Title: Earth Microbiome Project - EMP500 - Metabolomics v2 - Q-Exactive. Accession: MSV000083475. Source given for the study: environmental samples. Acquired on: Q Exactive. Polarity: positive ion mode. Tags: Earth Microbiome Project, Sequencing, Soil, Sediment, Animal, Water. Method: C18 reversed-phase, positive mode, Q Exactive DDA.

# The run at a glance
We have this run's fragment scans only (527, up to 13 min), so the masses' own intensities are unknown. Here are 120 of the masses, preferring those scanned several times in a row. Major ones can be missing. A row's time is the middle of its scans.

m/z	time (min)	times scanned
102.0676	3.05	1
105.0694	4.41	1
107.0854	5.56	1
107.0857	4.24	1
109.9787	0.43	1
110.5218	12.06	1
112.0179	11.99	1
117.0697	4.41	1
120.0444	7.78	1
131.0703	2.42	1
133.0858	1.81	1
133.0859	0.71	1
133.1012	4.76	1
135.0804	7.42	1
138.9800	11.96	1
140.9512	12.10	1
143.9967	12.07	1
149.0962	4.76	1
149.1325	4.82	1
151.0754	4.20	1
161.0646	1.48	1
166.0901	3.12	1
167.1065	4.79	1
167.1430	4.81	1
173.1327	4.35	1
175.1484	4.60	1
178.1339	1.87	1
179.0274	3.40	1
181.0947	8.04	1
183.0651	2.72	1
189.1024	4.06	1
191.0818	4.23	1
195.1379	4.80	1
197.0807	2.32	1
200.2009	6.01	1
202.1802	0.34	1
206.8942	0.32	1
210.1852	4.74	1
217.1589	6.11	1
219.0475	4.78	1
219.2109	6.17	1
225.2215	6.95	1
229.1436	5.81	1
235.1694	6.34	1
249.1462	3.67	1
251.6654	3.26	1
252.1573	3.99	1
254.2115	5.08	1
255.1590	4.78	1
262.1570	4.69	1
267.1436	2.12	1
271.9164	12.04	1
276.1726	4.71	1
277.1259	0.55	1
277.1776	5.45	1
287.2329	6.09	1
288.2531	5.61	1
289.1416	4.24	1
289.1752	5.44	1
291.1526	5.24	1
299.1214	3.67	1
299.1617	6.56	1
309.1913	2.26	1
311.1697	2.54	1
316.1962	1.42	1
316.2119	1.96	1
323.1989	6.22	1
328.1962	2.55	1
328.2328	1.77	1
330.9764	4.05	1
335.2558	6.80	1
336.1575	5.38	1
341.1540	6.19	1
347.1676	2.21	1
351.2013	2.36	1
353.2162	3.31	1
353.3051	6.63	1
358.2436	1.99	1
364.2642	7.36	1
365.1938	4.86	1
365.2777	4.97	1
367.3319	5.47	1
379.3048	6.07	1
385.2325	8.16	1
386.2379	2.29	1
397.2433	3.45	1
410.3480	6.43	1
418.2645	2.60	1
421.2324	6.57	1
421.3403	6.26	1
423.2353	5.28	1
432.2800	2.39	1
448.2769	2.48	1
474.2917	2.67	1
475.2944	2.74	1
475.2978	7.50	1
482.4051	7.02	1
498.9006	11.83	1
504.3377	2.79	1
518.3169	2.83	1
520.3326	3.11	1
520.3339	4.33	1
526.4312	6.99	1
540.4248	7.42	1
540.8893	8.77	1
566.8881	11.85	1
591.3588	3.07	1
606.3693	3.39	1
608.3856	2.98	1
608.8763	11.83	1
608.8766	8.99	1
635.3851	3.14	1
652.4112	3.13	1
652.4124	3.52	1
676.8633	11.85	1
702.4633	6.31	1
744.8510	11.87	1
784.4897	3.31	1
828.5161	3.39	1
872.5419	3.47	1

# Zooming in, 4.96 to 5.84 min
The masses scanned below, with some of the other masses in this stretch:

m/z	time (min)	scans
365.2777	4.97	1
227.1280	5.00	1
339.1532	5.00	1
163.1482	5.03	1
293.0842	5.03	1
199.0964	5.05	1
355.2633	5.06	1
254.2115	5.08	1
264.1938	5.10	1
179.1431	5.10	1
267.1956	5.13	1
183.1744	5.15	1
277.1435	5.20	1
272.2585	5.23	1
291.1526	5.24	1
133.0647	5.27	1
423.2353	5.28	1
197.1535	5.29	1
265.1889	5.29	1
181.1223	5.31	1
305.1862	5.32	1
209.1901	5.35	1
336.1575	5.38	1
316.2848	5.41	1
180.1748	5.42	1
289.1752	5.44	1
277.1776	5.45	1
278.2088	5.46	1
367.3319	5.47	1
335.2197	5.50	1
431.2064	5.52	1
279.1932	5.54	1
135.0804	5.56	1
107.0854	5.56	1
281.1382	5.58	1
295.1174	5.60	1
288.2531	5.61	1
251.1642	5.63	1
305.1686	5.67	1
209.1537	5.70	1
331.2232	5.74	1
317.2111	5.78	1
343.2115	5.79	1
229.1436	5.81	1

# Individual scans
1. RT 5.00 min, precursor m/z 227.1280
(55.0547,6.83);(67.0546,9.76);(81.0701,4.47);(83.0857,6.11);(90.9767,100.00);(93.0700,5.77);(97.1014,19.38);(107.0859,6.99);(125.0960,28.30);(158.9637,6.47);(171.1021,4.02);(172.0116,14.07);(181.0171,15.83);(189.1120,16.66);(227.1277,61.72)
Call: Ion formula C12H19O4+; adduct and structure open. Some main peaks are unassigned, so the spectrum may be mixed.

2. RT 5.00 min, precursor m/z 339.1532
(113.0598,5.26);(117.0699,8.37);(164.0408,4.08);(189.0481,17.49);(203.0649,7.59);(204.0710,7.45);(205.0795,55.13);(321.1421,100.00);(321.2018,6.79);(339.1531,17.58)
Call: Ion formula probably C20H23N2OS+. (p = 0.54).
Peaks:
  117.0699 = C9H9+
  189.0481 = C10H9N2S+
  205.0795 = C11H13N2S+
  321.1421 = C20H21N2S+
  339.1531 = precursor

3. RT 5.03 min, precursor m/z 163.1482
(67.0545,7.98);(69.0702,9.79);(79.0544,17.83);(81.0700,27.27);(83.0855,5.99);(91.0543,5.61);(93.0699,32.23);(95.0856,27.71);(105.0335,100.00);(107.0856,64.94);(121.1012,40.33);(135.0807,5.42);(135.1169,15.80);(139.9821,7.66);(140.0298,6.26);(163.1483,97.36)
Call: Ion formula C12H19+; adduct and structure open. (p = 0.99).
Peaks:
  67.0545 = C5H7+
  69.0702 = C5H9+
  79.0544 = C6H7+
  81.0700 = C6H9+
  83.0855 = C6H11+
  91.0543 = C7H7+
  93.0699 = C7H9+
  95.0856 = C7H11+
  107.0856 = C8H11+
  121.1012 = C9H13+
  135.1169 = C10H15+
  163.1483 = precursor

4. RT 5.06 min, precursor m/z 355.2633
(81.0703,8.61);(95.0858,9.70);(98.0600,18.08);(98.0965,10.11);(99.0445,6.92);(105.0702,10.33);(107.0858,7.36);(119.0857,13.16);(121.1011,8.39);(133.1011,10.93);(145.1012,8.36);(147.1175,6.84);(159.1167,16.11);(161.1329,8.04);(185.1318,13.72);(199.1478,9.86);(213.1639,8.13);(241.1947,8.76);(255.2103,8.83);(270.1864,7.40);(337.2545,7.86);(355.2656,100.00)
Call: Fragments with one fitting formula: 161.1329 C12H17+, 159.1167 C12H15+, 145.1012 C11H13+, 133.1011 C10H13+, 121.1011 C9H13+, 119.0857 C9H11+, 107.0858 C8H11+, 105.0702 C8H9+, 99.0445 C5H7O2+, 98.0965 C6H12N+, 98.0600 C5H8NO+, 95.0858 C7H11+, 81.0703 C6H9+. No confident formula. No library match.

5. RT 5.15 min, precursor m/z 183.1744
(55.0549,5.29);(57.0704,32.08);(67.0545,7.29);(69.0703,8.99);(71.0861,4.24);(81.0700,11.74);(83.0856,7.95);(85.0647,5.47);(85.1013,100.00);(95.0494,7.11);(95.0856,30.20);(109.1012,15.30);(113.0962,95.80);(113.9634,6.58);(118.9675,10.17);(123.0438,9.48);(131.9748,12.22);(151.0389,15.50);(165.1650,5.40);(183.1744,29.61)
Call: Ion formula C12H23O+; adduct and structure open. (p = 1.00).
Peaks:
  55.0549 = C4H7+
  57.0704 = C4H9+
  67.0545 = C5H7+
  69.0703 = C5H9+
  71.0861 = C5H11+
  81.0700 = C6H9+
  83.0856 = C6H11+
  85.0647 = C5H9O+
  85.1013 = C6H13+
  95.0856 = C7H11+
  109.1012 = C8H13+
  113.0962 = C7H13O+
  183.1744 = precursor

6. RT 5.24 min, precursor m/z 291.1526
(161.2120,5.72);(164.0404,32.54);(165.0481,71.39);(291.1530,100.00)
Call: C16H23N2OS+; most likely C16H22N2OS as [M+H]+. No structure assigned. (p = 0.85).
Peaks:
  164.0404 = C8H8N2S+•
  165.0481 = C8H9N2S+
  291.1530 = precursor

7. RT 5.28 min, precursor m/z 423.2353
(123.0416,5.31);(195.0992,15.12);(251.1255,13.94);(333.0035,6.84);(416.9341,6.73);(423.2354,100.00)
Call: Ion formula C21H36NaO7+; adduct and structure open. (p = 0.97).
Peaks:
  123.0416 = C5H8NaO2+
  195.0992 = C9H16NaO3+
  251.1255 = C12H20NaO4+
  423.2354 = precursor

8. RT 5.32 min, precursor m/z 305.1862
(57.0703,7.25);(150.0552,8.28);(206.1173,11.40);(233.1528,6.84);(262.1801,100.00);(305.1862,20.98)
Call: Formula C17H24N2O3 ([M+H]+), rings plus double bonds: 7. No structure assigned.
Peaks:
  57.0703 = C4H9+
  150.0552 = C8H8NO2+
  206.1173 = C12H16NO2+
  233.1528 = C15H21O2+
  262.1801 = C16H24NO2+
  305.1862 = precursor

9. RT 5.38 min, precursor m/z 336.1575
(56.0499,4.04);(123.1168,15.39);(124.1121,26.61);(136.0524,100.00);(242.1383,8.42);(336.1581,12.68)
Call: Ion formula probably C15H27ClNO5+. (p = 0.50).
Candidates for C15H26ClNO5 [M+H]+, with the chance of each:
  0.15 CC1(C)CC(OC(=O)CCC(=O)O)CC(C)(C)N1OCCCl (in silico)
  0.85 none of these
Peaks:
  56.0499 = C3H6N+
  123.1168 = C9H15+
  124.1121 = C8H14N+
  136.0524 = C5H11ClNO+
  242.1383 = C12H20NO4+
  336.1581 = precursor

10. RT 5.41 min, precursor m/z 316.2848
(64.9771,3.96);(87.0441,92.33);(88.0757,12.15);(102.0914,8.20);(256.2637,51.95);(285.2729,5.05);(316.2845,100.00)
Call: Tentatively 2-[dodecyl(2-hydroxyethyl)amino]ethyl acetate, CCCCCCCCCCCCN(CCO)CCOC(C)=O or a related isomer (C18H37NO3, [M+H]+). (p = 0.51).
Candidates for C18H37NO3 [M+H]+, with the chance of each:
  0.35 2-[dodecyl(2-hydroxyethyl)amino]ethyl acetate, CCCCCCCCCCCCN(CCO)CCOC(C)=O
  0.65 none of these
Peaks:
  87.0441 = C4H7O2+
  88.0757 = C4H10NO+
  102.0914 = C5H12NO+
  256.2637 = C16H34NO+
  316.2845 = precursor

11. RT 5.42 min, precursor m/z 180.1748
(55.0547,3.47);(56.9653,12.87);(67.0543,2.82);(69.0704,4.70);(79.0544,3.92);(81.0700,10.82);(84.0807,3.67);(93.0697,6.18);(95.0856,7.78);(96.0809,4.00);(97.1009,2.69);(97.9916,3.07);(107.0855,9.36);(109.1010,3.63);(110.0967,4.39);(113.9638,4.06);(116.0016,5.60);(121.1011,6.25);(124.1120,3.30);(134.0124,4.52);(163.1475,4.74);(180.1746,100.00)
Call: Ion formula C12H22N+; adduct and structure open. This ion alone may not settle the call. (p = 0.97).
Peaks:
  55.0547 = C4H7+
  67.0543 = C5H7+
  69.0704 = C5H9+
  79.0544 = C6H7+
  81.0700 = C6H9+
  84.0807 = C5H10N+
  93.0697 = C7H9+
  95.0856 = C7H11+
  96.0809 = C6H10N+
  97.1009 = C7H13+
  107.0855 = C8H11+
  109.1010 = C8H13+
  110.0967 = C7H12N+
  121.1011 = C9H13+
  124.1120 = C8H14N+
  163.1475 = C12H19+
  180.1746 = precursor

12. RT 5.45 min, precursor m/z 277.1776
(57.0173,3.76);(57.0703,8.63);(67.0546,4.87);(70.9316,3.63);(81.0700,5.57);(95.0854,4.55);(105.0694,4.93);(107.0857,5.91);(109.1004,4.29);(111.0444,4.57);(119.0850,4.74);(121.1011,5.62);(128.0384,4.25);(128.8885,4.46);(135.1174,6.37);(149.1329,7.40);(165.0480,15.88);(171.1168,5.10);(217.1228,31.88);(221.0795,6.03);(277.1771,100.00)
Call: Ion formula C15H26NaO3+; adduct and structure open. This ion alone may not settle the call. (p = 0.90).
Peaks:
  57.0703 = C4H9+
  67.0546 = C5H7+
  81.0700 = C6H9+
  95.0854 = C7H11+
  105.0694 = C8H9+
  107.0857 = C8H11+
  109.1004 = C8H13+
  111.0444 = C6H7O2+
  119.0850 = C9H11+
  121.1011 = C9H13+
  135.1174 = C10H15+
  149.1329 = C11H17+
  171.1168 = C13H15+
  277.1771 = precursor

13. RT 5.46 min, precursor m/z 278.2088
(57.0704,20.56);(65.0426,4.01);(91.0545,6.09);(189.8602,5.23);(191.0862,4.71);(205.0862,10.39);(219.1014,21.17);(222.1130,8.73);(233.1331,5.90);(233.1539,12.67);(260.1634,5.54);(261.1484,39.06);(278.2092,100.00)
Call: Fragments with one fitting formula: 57.0704 C4H9+. No confident formula. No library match.

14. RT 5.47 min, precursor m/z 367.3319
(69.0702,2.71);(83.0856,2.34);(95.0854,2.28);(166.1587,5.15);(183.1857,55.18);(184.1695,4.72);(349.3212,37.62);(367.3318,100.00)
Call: Likely 1,13-diazacyclotetracosane-2,14-dione, O=C1CCCCCCCCCCNC(=O)CCCCCCCCCCN1 (C22H42N2O2, [M+H]+). (p = 0.76).
Candidates for C22H42N2O2 [M+H]+, with the chance of each:
  0.76 1,13-diazacyclotetracosane-2,14-dione, O=C1CCCCCCCCCCNC(=O)CCCCCCCCCCN1
  0.24 none of these
Peaks:
  69.0702 = C5H9+
  83.0856 = C6H11+
  95.0854 = C7H11+
  166.1587 = C11H20N+
  183.1857 = C11H23N2+
  184.1695 = C11H22NO+
  349.3212 = C22H41N2O+
  367.3318 = precursor

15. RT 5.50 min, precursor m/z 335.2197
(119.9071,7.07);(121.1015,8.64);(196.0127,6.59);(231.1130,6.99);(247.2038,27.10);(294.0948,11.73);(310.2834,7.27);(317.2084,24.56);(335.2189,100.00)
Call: Ion formula probably C18H32NaO4+. (p = 0.76).
Peaks:
  121.1015 = C9H13+
  247.2038 = C15H28NaO+
  317.2084 = C18H30NaO3+
  335.2189 = precursor

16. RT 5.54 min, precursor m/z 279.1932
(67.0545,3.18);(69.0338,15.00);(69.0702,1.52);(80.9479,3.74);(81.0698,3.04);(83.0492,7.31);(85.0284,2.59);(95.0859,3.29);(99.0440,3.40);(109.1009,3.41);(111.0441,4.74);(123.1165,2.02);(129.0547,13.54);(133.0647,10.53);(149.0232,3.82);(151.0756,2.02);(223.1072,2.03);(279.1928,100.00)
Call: Ion formula probably C15H28NaO3+. This ion alone may not settle the call. (p = 0.59).
Peaks:
  67.0545 = C5H7+
  69.0338 = C4H5O+
  69.0702 = C5H9+
  81.0698 = C6H9+
  83.0492 = C5H7O+
  85.0284 = C4H5O2+
  95.0859 = C7H11+
  99.0440 = C5H7O2+
  109.1009 = C8H13+
  111.0441 = C6H7O2+
  123.1165 = C9H15+
  129.0547 = C6H9O3+
  279.1928 = precursor

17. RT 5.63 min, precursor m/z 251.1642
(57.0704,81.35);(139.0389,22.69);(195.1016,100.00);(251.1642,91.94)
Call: Putatively 3,5-Di-Tert-Butyl-4-Hydroxybenzoic Acid (C15H22O3, [M+H]+): CC(C)(C)c1cc(C(=O)O)cc(C(C)(C)C)c1O Stereochemistry is not determined. Class: Benzenoids / Benzene and substituted derivatives.
Peaks:
  57.0704 = C4H9+ (*C(C)(C)C)
  139.0389 = C7H7O3+
  195.1016 = C11H15O3+ (*c1cc(C(=O)O)cc(C(C)(C)C)c1O)
  251.1642 = precursor

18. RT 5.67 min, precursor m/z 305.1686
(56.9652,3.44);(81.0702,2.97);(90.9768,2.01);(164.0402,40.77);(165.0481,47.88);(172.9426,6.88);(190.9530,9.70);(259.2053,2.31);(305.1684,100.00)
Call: Fragments with one fitting formula: 81.0702 C6H9+. Tentative formulas, best first: C17H25N2OS+ 0.12. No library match.

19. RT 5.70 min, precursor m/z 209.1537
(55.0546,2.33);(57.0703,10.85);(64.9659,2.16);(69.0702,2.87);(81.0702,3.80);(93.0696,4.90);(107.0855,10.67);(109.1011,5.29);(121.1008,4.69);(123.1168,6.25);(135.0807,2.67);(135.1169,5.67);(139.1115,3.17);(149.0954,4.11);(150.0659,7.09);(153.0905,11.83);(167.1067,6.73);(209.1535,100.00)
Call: Ion formula C13H21O2+; adduct and structure open. (p = 0.99).
Peaks:
  55.0546 = C4H7+
  57.0703 = C4H9+
  69.0702 = C5H9+
  81.0702 = C6H9+
  93.0696 = C7H9+
  107.0855 = C8H11+
  109.1011 = C8H13+
  121.1008 = C9H13+
  123.1168 = C9H15+
  135.0807 = C9H11O+
  135.1169 = C10H15+
  139.1115 = C9H15O+
  149.0954 = C10H13O+
  153.0905 = C9H13O2+
  167.1067 = C10H15O2+
  209.1535 = precursor

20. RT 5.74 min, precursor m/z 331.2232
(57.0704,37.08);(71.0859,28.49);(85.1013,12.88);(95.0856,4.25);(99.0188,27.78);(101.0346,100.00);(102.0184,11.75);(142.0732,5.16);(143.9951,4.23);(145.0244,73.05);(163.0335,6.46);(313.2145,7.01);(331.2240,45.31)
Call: Ion formula probably C19H32NaO3+. This ion alone may not settle the call. Some main peaks are unassigned, so the spectrum may be mixed.

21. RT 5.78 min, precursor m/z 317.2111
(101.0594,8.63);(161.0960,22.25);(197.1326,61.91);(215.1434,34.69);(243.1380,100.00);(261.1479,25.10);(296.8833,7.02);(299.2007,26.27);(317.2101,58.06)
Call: Ion formula C20H29O3+; adduct and structure open. (p = 0.99).
Peaks:
  101.0594 = C5H9O2+
  161.0960 = C11H13O+
  197.1326 = C15H17+
  215.1434 = C15H19O+
  243.1380 = C16H19O2+
  261.1479 = C16H21O3+
  299.2007 = C20H27O2+
  317.2101 = precursor

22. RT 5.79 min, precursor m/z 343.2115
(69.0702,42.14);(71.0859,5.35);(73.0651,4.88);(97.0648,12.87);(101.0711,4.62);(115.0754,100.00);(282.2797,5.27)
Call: Ion formula probably C18H31O6+. This spectrum alone may not be enough to confirm it. (p = 0.63).
Peaks:
  69.0702 = C5H9+
  71.0859 = C5H11+
  73.0651 = C4H9O+
  97.0648 = C6H9O+
  115.0754 = C6H11O2+

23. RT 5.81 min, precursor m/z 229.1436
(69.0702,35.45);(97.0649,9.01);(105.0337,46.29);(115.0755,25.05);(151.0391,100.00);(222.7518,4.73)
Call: Ion formula probably C12H21O4+. (p = 0.51).
Candidates for C12H20O4 [M+H]+, with the chance of each:
  0.27 1,8-dioxacyclotetradecane-2,9-dione, O=C1CCCCCOC(=O)CCCCCO1
  0.73 none of these
Peaks:
  69.0702 = C5H9+
  97.0649 = C6H9O+
  105.0337 = C7H5O+
  115.0755 = C6H11O2+

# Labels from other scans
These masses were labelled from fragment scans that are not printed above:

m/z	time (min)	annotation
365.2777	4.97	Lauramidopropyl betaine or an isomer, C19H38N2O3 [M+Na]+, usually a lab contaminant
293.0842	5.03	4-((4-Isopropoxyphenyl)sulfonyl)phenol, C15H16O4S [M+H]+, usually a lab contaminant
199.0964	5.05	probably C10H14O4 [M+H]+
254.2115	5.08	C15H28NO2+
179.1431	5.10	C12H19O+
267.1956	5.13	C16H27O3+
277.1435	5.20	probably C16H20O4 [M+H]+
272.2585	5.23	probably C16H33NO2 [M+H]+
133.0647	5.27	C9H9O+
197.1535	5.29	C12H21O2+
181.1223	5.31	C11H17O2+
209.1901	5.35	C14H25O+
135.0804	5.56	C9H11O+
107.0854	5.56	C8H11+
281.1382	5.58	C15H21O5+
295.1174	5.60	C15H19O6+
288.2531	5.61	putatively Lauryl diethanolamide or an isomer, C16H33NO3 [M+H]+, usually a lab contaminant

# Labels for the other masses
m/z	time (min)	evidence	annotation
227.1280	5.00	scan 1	probably C12H19O4+ (the spectrum may be mixed)
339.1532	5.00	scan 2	tentatively C20H23N2OS+
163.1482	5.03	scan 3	C12H19+
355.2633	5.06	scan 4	not assigned
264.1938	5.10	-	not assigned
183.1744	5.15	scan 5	C12H23O+
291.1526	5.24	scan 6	probably C16H22N2OS [M+H]+
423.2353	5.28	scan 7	C21H36NaO7+
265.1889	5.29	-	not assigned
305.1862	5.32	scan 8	probably C17H24N2O3 [M+H]+
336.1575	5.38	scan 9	tentatively C15H27ClNO5+
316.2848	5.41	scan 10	tentatively 2-[dodecyl(2-hydroxyethyl)amino]ethyl acetate or an isomer, C18H37NO3 [M+H]+, usually a lab contaminant
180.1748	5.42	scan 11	probably C12H22N+
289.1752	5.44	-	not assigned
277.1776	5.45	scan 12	probably C15H26NaO3+
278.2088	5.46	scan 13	not assigned
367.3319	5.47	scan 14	likely 1,13-diazacyclotetracosane-2,14-dione, C22H42N2O2 [M+H]+, usually a lab contaminant
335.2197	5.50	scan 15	tentatively C18H32NaO4+
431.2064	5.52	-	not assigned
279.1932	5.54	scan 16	tentatively C15H28NaO3+
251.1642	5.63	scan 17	putatively 3,5-Di-Tert-Butyl-4-Hydroxybenzoic Acid, C15H22O3 [M+H]+, usually a lab contaminant
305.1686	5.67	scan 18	not assigned
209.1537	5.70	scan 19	C13H21O2+
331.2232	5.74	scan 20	tentatively C19H32NaO3+ (the spectrum may be mixed)
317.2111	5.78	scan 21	C20H29O3+
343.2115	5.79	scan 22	tentatively C18H31O6+
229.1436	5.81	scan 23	tentatively C12H21O4+